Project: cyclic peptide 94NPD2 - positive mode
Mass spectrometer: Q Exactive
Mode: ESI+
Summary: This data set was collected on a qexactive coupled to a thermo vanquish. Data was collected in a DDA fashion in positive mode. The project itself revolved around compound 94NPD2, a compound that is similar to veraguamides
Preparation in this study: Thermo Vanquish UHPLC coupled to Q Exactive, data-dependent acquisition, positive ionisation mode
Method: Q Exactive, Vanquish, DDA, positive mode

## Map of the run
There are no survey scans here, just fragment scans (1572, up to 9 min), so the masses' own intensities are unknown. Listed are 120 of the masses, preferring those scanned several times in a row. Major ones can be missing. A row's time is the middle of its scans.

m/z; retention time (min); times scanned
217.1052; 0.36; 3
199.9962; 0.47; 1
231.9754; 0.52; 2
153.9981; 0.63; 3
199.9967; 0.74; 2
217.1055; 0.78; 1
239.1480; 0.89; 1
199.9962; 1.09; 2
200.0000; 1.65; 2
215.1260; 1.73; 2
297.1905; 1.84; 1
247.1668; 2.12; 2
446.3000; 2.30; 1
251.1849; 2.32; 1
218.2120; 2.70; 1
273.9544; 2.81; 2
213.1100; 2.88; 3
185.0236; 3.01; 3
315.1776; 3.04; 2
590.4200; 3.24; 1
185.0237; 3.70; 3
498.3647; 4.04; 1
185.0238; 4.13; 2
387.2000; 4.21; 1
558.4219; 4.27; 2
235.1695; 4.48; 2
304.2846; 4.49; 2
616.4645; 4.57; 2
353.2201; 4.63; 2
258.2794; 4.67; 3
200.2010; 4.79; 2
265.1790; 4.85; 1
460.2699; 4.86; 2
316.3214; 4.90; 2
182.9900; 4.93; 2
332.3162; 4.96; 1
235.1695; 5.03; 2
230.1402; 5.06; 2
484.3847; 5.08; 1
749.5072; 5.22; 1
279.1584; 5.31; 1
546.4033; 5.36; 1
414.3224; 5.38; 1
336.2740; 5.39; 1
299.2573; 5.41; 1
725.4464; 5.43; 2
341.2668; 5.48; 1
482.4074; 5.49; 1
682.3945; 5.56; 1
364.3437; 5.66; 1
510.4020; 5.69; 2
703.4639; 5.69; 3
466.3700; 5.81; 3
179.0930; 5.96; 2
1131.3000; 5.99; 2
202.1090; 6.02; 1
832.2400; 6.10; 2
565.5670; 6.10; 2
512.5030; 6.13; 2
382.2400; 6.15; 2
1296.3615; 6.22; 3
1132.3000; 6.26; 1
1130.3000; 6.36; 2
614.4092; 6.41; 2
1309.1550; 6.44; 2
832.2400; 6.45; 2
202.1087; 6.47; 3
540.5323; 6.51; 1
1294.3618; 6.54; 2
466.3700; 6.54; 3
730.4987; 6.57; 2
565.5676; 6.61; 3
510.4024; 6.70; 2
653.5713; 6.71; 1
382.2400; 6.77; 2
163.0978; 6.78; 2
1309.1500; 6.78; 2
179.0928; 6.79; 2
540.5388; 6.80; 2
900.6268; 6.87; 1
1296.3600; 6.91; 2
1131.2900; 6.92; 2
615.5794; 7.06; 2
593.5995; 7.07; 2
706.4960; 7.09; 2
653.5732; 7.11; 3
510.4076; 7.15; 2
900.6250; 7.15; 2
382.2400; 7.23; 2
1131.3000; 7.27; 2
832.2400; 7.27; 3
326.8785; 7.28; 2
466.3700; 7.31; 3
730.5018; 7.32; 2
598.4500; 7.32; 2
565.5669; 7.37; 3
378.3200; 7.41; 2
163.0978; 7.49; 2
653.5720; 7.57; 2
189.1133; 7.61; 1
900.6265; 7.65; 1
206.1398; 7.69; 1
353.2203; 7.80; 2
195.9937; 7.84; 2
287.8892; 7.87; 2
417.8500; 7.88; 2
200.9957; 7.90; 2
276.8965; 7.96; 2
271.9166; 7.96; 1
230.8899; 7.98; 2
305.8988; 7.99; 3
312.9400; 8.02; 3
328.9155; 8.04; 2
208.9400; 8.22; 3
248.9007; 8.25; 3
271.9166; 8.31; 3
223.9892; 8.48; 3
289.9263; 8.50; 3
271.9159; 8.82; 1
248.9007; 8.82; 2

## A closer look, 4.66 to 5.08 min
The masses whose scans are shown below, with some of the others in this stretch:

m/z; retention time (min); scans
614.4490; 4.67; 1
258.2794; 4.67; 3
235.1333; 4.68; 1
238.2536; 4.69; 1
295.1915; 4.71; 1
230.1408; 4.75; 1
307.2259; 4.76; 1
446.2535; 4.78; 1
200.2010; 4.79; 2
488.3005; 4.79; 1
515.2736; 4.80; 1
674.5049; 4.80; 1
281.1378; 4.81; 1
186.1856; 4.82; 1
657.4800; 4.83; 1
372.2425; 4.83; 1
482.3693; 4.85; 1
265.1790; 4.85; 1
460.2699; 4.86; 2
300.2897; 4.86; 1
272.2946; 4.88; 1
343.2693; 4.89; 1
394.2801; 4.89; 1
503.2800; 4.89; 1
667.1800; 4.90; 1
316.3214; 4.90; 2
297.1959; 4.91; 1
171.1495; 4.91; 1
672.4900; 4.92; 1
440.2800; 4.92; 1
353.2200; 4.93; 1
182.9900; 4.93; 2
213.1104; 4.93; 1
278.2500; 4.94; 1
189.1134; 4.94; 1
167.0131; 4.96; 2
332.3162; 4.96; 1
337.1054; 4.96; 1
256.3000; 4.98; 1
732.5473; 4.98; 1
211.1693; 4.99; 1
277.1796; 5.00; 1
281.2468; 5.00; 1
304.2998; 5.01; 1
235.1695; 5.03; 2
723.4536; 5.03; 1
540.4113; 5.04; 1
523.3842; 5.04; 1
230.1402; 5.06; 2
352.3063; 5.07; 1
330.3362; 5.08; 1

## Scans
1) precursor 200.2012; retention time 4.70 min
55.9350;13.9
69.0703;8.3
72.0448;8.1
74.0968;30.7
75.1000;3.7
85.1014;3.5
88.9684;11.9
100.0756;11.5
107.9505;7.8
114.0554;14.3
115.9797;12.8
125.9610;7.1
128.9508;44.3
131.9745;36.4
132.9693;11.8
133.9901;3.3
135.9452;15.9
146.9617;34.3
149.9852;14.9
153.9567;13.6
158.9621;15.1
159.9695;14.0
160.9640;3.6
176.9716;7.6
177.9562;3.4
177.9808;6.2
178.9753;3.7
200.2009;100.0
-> Ion formula probably C12H26NO+. This scan alone may not settle the call. Some main peaks are unassigned, so the spectrum may be mixed.

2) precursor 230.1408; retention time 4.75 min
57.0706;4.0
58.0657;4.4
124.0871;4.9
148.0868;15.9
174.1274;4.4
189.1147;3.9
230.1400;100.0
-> Ion formula probably C12H16N5+. Confidence 0.67.
Peak formulas, by exact mass: m/z 57.0706 C4H9+; m/z 58.0657 C3H8N+; m/z 124.0871 C6H10N3+; m/z 148.0868 C8H10N3+ (C4H6N2 lost); m/z 189.1147 C10H13N4+ (C2H3N lost); m/z 230.1400 precursor
Structure candidates for C12H15N5 [M+H]+, most likely first: 0.37 Cc1cc(C)nc(Nc2nc(C)cc(C)n2)n1; 0.13 Cc1cc(Nc2cc(C)nc(C)n2)nc(C)n1; 0.50 not listed

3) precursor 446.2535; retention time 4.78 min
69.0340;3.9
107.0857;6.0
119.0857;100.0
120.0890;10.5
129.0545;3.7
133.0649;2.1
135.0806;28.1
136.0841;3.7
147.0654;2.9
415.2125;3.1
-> Likely formula C25H32O6 ([M+NH4]+, ion C25H36NO6+). Confidence 0.89.
Peak formulas, by exact mass: m/z 107.0857 C8H11+; m/z 119.0857 C9H11+; m/z 135.0806 C9H11O+
Structure candidates for C25H32O6 [M+NH4]+, most likely first: 0.13 Cc1ccc(C2OC(C(O)CO)C3OC(c4ccc(C)c(C)c4)OC(C)C3O2)cc1C; 0.09 Cc1ccc(C2OC3COC(c4ccc(C(C)C)cc4)OC3C(C(O)CO)O2)cc1C; 0.05 Cc1ccc(C2OCC3OC(c4ccc(C(C)C)cc4)OC(C(O)CO)C3O2)cc1C; 0.73 not listed

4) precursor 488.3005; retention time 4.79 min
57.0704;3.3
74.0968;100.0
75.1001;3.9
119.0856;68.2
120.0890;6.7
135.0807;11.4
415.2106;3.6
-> By mass alone: 119.0856 C9H11+, 74.0968 C4H12N+. Candidate ion formulas, none certain: C28H42NO6+, score 0.47. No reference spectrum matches.

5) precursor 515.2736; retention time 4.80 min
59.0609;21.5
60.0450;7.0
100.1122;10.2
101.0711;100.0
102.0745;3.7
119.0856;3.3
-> By mass alone: 101.0711 C4H9N2O+, 100.1122 C6H14N+, 60.0450 C2H6NO+, 59.0609 C2H7N2+. Formula: undetermined. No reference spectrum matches.

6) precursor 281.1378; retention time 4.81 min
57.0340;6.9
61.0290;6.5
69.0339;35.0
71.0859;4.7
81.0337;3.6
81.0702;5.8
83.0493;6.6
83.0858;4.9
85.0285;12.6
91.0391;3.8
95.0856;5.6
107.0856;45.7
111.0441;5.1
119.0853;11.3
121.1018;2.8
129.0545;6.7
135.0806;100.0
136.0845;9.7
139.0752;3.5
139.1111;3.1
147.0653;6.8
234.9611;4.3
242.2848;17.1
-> Composition C15H21O5+; not identified further. Confidence 1.00.
Peak formulas, by exact mass: m/z 57.0340 C3H5O+; m/z 61.0290 C2H5O2+; m/z 69.0339 C4H5O+; m/z 71.0859 C5H11+; m/z 81.0702 C6H9+; m/z 83.0493 C5H7O+; m/z 83.0858 C6H11+; m/z 85.0285 C4H5O2+; m/z 95.0856 C7H11+; m/z 107.0856 C8H11+; m/z 111.0441 C6H7O2+; m/z 119.0853 C9H11+; m/z 129.0545 C6H9O3+; m/z 135.0806 C9H11O+; m/z 147.0653 C6H11O4+
Structure candidates for C15H22O6 [M+H-H2O]+, most likely first: 0.27 Cc1ccc(C2OC(CO)C(O)C(C(O)CO)O2)cc1C; 0.09 Cc1ccc(C2OCC(O)C(C(O)C(O)CO)O2)cc1C; 0.07 Cc1ccc(C2OCC(O)C(C(O)C(O)CO)O2)c(C)c1; 0.57 not listed

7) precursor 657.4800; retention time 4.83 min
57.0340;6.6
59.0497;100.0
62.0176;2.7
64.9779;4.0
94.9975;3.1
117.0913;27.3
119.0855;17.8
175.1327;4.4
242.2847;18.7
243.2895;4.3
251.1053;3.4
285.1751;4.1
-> Likely PPG (11), CC(O)COC(C)COC(C)COC(C)COC(C)COC(C)COC(C)COC(C)COC(C)COC(C)COC(C)CO (C33H68O12, [M+H]+). Confidence 0.76.
Peak formulas, by exact mass: m/z 57.0340 C3H5O+; m/z 59.0497 C3H7O+; m/z 117.0913 C6H13O2+; m/z 119.0855 C9H11+; m/z 175.1327 C9H19O3+
Structure candidates for C33H68O12 [M+H]+, most likely first: 0.76 PPG (11), CC(O)COC(C)COC(C)COC(C)COC(C)COC(C)COC(C)COC(C)COC(C)COC(C)COC(C)CO; 0.24 not listed

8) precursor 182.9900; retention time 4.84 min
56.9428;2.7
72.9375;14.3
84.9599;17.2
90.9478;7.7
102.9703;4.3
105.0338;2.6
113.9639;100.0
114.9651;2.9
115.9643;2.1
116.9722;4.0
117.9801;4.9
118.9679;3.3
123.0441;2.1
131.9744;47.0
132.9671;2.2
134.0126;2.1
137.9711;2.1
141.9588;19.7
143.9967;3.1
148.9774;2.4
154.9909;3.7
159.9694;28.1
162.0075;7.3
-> Likely inorganic or metal-containing ion. Confidence 0.80.

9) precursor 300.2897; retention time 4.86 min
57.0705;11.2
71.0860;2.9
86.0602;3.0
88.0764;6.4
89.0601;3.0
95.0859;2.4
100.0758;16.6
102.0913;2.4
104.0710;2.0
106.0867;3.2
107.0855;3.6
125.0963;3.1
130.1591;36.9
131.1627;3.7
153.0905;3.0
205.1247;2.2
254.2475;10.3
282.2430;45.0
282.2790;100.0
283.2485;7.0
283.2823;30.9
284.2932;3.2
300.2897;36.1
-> Likely formula C18H37NO2 ([M+H]+, ion C18H38NO2+). Confidence 0.92.
Peak formulas, by exact mass: m/z 57.0705 C4H9+; m/z 88.0764 C4H10NO+; m/z 100.0758 C5H10NO+; m/z 130.1591 C8H20N+; m/z 254.2475 C16H32NO+ (C2H6O lost); m/z 282.2790 C18H36NO+ (H2O lost); m/z 300.2897 precursor
Structure candidates for C18H37NO2 [M+H]+, most likely first: 0.05 CCCCCCCCNC(=O)CC(O)CCCCCCC (in silico); 0.04 CCCCCCCCNC(=O)CCCCCCCCCO (in silico); 0.03 2-[2-hydroxyethyl(tetradec-1-enyl)amino]ethanol, CCCCCCCCCCCCC=CN(CCO)CCO; 0.03 Palmitoylethanolamide, CCCCCCCCCCCCCCCC(=O)NCCO; 0.85 not listed

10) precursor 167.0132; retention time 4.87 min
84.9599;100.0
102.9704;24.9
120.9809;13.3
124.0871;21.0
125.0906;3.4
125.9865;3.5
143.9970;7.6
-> Likely inorganic or metal-containing ion. Confidence 0.80.

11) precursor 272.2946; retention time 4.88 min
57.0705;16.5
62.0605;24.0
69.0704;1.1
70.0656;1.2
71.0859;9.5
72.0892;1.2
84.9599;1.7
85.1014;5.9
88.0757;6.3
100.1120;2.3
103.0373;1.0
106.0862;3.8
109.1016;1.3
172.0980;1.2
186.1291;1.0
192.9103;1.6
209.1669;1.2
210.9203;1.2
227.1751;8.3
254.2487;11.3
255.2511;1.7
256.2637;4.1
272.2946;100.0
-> Likely formula C17H37NO ([M+H]+, ion C17H38NO+). Confidence 0.91.
Peak formulas, by exact mass: m/z 57.0705 C4H9+; m/z 62.0605 C2H8NO+; m/z 69.0704 C5H9+; m/z 70.0656 C4H8N+; m/z 71.0859 C5H11+; m/z 85.1014 C6H13+; m/z 88.0757 C4H10NO+; m/z 100.1120 C6H14N+; m/z 109.1016 C8H13+; m/z 256.2637 C16H34NO+ (CH4 lost); m/z 272.2946 precursor
Structure candidates for C17H37NO [M+H]+, most likely first: 0.12 CCCCCCCCCCCCCC(C)NCCO (in silico); 0.10 2-pentadecoxyethanamine, CCCCCCCCCCCCCCCOCCN; 0.78 not listed

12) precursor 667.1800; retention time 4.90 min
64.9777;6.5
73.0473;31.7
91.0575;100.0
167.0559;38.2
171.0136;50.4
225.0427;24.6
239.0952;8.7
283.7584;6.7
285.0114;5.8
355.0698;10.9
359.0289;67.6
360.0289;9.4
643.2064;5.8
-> Likely siloxane background ion. Confidence 0.95.

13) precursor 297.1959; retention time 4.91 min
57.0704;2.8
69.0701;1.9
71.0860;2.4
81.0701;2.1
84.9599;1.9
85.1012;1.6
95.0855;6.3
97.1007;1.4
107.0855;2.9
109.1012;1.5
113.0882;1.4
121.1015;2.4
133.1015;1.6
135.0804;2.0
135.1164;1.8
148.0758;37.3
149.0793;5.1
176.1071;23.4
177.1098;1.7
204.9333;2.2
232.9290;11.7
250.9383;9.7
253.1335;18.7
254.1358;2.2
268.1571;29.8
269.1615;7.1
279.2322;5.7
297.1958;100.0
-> Likely formula C19H24N2O ([M+H]+, ion C19H25N2O+). Confidence 0.85. Class: Benzene and substituted derivatives.
Peak formulas, by exact mass: m/z 57.0704 C4H9+; m/z 69.0701 C5H9+; m/z 71.0860 C5H11+; m/z 81.0701 C6H9+; m/z 85.1012 C6H13+; m/z 95.0855 C7H11+; m/z 107.0855 C8H11+; m/z 121.1015 C9H13+; m/z 133.1015 C10H13+; m/z 135.0804 C9H11O+; m/z 135.1164 C10H15+; m/z 148.0758 C9H10NO+; m/z 176.1071 C11H14NO+; m/z 253.1335 C16H17N2O+ (C3H8 lost); m/z 297.1958 precursor
Structure candidates for C19H24N2O [M+H]+, most likely first: 0.11 [4-(diethylamino)phenyl]-[4-(ethylamino)phenyl]methanone, CCNc1ccc(C(=O)c2ccc(N(CC)CC)cc2)cc1; 0.07 [4-(diethylamino)phenyl]-[4-(dimethylamino)phenyl]methanone, CCN(CC)c1ccc(C(=O)c2ccc(N(C)C)cc2)cc1; 0.82 not listed

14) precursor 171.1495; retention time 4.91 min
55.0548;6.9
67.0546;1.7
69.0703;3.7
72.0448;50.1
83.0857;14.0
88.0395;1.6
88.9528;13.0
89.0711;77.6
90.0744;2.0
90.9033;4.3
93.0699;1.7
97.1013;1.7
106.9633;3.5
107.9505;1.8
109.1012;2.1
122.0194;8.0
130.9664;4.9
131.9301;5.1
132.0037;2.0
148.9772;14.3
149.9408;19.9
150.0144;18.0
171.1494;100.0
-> Tentatively 3-Cyclohexyl-1,1-dimethylurea, CN(C)C(=O)NC1CCCCC1 (C9H18N2O, [M+H]+). Confidence 0.61.
Peak formulas, by exact mass: m/z 55.0548 C4H7+; m/z 69.0703 C5H9+; m/z 72.0448 C3H6NO+ (C6H13N lost); m/z 83.0857 C6H11+ (C3H8N2O lost); m/z 89.0711 C3H9N2O+ (C6H10 lost); m/z 171.1494 precursor
Structure candidates for C9H18N2O [M+H]+, most likely first: 0.61 3-Cyclohexyl-1,1-dimethylurea, CN(C)C(=O)NC1CCCCC1; 0.39 not listed

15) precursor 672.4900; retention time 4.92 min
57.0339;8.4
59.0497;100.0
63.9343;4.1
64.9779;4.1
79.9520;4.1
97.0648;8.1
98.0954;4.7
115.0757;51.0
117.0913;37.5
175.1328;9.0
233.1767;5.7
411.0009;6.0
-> Likely formula C33H66O12 ([M+NH4]+, ion C33H70NO12+). Confidence 0.96. Class: Organooxygen compounds.
Peak formulas, by exact mass: m/z 57.0339 C3H5O+; m/z 59.0497 C3H7O+; m/z 97.0648 C6H9O+; m/z 115.0757 C6H11O2+; m/z 117.0913 C6H13O2+; m/z 175.1328 C9H19O3+; m/z 233.1767 C12H25O4+
Structure candidates for C33H66O12 [M+NH4]+, most likely first: 0.08 CC(O)COC(C)COC(C)COC(C)COC(C)COC(C)COC(C)COC(C)COC(C)COC(C)COCC1CO1 (in silico); 0.03 CC(CO)OCC(C)OCC(C)OCC(C)OCC(C)OCC(C)OCC(C)OCC(C)OCC(C)OCC(C)OCC1CO1 (in silico); 0.89 not listed

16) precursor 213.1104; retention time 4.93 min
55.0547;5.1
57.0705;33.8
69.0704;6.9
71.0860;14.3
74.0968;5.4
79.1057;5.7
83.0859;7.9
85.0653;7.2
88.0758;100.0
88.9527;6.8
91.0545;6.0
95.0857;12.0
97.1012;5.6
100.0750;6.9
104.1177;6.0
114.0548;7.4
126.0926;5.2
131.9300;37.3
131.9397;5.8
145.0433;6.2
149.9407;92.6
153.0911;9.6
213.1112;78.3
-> By mass alone: 104.1177 C4H14N3+, 97.1012 C7H13+, 95.0857 C7H11+, 91.0545 C7H7+, 88.0758 C4H10NO+, 83.0859 C6H11+, 74.0968 C4H12N+, 71.0860 C5H11+, 69.0704 C5H9+, 57.0705 C4H9+, 55.0547 C4H7+. Formula: undetermined. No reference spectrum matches.

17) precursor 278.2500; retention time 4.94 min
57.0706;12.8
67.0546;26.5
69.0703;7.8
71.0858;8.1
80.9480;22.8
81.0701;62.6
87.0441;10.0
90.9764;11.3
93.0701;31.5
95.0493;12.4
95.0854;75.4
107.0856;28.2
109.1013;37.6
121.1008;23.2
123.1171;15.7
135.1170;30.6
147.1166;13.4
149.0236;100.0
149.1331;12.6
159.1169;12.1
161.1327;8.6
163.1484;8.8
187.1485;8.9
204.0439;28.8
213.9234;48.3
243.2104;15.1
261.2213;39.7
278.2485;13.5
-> Ion formula probably C18H32NO+. Confidence 0.88.
Peak formulas, by exact mass: m/z 57.0706 C4H9+; m/z 67.0546 C5H7+; m/z 69.0703 C5H9+; m/z 71.0858 C5H11+; m/z 81.0701 C6H9+; m/z 93.0701 C7H9+; m/z 95.0493 C6H7O+; m/z 95.0854 C7H11+; m/z 107.0856 C8H11+; m/z 109.1013 C8H13+; m/z 121.1008 C9H13+; m/z 123.1171 C9H15+; m/z 135.1170 C10H15+; m/z 147.1166 C11H15+; m/z 149.1331 C11H17+; m/z 161.1327 C12H17+; m/z 163.1484 C12H19+; m/z 243.2104 C18H27+ (H2O + NH3 lost); m/z 261.2213 C18H29O+ (NH3 lost); m/z 278.2485 precursor

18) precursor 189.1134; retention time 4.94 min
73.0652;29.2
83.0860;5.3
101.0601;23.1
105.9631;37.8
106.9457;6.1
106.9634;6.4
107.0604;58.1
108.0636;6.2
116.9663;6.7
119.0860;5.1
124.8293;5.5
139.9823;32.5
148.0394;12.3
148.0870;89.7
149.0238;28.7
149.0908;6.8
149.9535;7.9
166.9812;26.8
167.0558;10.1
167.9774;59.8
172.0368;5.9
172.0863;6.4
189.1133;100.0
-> Ion formula probably C10H13N4+. This spectrum alone may not be enough to confirm it.

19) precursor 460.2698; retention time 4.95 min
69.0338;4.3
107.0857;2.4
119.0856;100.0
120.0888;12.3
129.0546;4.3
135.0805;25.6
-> Formula: undetermined. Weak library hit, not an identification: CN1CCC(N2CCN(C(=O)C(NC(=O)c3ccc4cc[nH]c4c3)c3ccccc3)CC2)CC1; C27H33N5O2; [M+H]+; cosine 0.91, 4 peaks.

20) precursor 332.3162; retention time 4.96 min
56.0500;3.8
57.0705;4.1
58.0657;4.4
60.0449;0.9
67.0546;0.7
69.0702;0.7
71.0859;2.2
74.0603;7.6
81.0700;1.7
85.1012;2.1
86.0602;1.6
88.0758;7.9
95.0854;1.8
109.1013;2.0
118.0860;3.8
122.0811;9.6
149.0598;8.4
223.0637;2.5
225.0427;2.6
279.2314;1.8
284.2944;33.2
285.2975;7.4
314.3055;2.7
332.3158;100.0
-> Ion formula probably C19H42NO3+. Confidence 0.82.
Peak formulas, by exact mass: m/z 56.0500 C3H6N+; m/z 57.0705 C4H9+; m/z 58.0657 C3H8N+; m/z 71.0859 C5H11+; m/z 74.0603 C3H8NO+; m/z 81.0700 C6H9+; m/z 85.1012 C6H13+; m/z 86.0602 C4H8NO+; m/z 88.0758 C4H10NO+; m/z 95.0854 C7H11+; m/z 109.1013 C8H13+; m/z 118.0860 C5H12NO2+; m/z 122.0811 C4H12NO3+; m/z 284.2944 C18H38NO+ (CH4O2 lost); m/z 314.3055 C19H40NO2+ (H2O lost); m/z 332.3158 precursor
Structure candidates for C19H42NO3 [M]+, most likely first: 0.14 CCCCCCCCCCCCCCC[N+](O)(CCO)CCO (in silico); 0.86 not listed

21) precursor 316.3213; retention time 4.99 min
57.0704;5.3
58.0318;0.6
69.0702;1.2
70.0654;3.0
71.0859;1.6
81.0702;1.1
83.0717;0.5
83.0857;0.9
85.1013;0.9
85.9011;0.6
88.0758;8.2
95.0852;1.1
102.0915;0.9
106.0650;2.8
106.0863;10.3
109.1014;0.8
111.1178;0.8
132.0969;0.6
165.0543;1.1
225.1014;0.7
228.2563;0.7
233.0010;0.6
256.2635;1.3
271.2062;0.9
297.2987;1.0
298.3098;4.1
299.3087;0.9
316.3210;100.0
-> Composition C19H42NO2+; not identified further. Confidence 1.00.
Peak formulas, by exact mass: m/z 57.0704 C4H9+; m/z 69.0702 C5H9+; m/z 70.0654 C4H8N+; m/z 71.0859 C5H11+; m/z 81.0702 C6H9+; m/z 83.0857 C6H11+; m/z 85.1013 C6H13+; m/z 88.0758 C4H10NO+; m/z 95.0852 C7H11+; m/z 102.0915 C5H12NO+; m/z 106.0863 C4H12NO2+; m/z 109.1014 C8H13+; m/z 111.1178 C8H15+; m/z 256.2635 C16H34NO+ (C3H8O lost); m/z 298.3098 C19H40NO+ (H2O lost); m/z 316.3210 precursor
Structure candidates, most likely first: 0.53 2-[2-hydroxyethyl(pentadecyl)amino]ethanol, CCCCCCCCCCCCCCCN(CCO)CCO as [M+H]+; 0.04 FA 19:0, CCCCCCCCCCCCCCCCCCC(=O)O as [M+NH4]+; 0.43 not listed

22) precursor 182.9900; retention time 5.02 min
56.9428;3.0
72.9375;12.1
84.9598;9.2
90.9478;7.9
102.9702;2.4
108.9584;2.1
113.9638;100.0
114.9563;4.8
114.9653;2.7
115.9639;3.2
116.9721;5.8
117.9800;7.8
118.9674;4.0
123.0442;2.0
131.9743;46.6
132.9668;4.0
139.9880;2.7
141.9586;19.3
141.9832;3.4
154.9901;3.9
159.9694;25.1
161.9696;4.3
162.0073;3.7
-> Likely inorganic or metal-containing ion. Confidence 0.80.

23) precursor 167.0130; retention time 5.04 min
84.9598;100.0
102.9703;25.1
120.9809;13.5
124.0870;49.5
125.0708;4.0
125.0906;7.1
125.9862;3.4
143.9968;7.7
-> Likely calcium adduct ion: CaC5H7N2O2+. Confidence 0.89.

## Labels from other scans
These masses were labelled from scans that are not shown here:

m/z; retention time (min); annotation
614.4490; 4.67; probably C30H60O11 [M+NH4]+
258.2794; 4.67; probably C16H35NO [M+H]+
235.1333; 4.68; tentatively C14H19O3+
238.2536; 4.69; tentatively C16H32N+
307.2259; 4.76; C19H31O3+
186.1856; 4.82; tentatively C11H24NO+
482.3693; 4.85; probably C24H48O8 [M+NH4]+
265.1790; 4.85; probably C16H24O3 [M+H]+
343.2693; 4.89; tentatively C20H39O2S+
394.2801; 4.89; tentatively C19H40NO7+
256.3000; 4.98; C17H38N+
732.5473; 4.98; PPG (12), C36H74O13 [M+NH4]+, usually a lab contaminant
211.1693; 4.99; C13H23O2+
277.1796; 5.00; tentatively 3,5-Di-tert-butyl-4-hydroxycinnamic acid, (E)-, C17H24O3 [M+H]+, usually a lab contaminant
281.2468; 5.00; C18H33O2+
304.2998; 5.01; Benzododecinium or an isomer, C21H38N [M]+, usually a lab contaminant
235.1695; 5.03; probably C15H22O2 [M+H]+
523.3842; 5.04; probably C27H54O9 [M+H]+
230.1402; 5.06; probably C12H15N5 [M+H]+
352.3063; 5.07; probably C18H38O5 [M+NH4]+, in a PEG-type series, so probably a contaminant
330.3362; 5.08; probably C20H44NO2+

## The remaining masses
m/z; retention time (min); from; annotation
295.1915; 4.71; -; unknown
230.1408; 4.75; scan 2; tentatively C12H16N5+
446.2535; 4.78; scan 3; probably C25H32O6 [M+NH4]+
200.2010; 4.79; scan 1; tentatively C12H26NO+ (the spectrum may be mixed)
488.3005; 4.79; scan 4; unknown
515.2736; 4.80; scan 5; unknown
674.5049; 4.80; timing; probably [M+NH4]+ of the molecule that gives 657.4800 (likely PPG (11)), usually a lab contaminant
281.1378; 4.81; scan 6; C15H21O5+
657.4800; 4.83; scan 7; likely PPG (11), C33H68O12 [M+H]+, usually a lab contaminant
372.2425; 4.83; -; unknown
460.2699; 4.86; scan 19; unknown
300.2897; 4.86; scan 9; probably C18H37NO2 [M+H]+
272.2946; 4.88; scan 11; probably C17H37NO [M+H]+
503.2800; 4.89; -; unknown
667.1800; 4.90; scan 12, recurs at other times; probably a siloxane background ion (perhaps background, or a peak's tail)
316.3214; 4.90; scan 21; C19H42NO2+
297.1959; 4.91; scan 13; probably C19H24N2O [M+H]+
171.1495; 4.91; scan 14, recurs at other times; tentatively 3-Cyclohexyl-1,1-dimethylurea, C9H18N2O [M+H]+ (perhaps background, or a peak's tail)
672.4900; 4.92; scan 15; probably C33H66O12 [M+NH4]+
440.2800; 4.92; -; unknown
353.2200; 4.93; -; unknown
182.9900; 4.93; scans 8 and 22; probably an inorganic or metal-containing ion
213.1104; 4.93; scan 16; unknown
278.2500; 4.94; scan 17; tentatively C18H32NO+
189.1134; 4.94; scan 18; tentatively C10H13N4+
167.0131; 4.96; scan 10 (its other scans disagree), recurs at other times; probably an inorganic or metal-containing ion (perhaps background, or a peak's tail)
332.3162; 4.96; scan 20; tentatively C19H42NO3+
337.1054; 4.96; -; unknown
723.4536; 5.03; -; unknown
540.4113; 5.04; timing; probably [M+NH4]+ of the molecule that gives 523.3842 (C27H54O9)

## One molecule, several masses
- At 4.83 min, 2 masses probably come from one molecule, likely PPG (11) (C33H68O12), usually a lab contaminant: 657.4800 [M+H]+ and 674.5049 [M+NH4]+.
- At 5.04 min, 2 masses probably come from one molecule, C27H54O9: 523.3842 [M+H]+ and 540.4113 [M+NH4]+.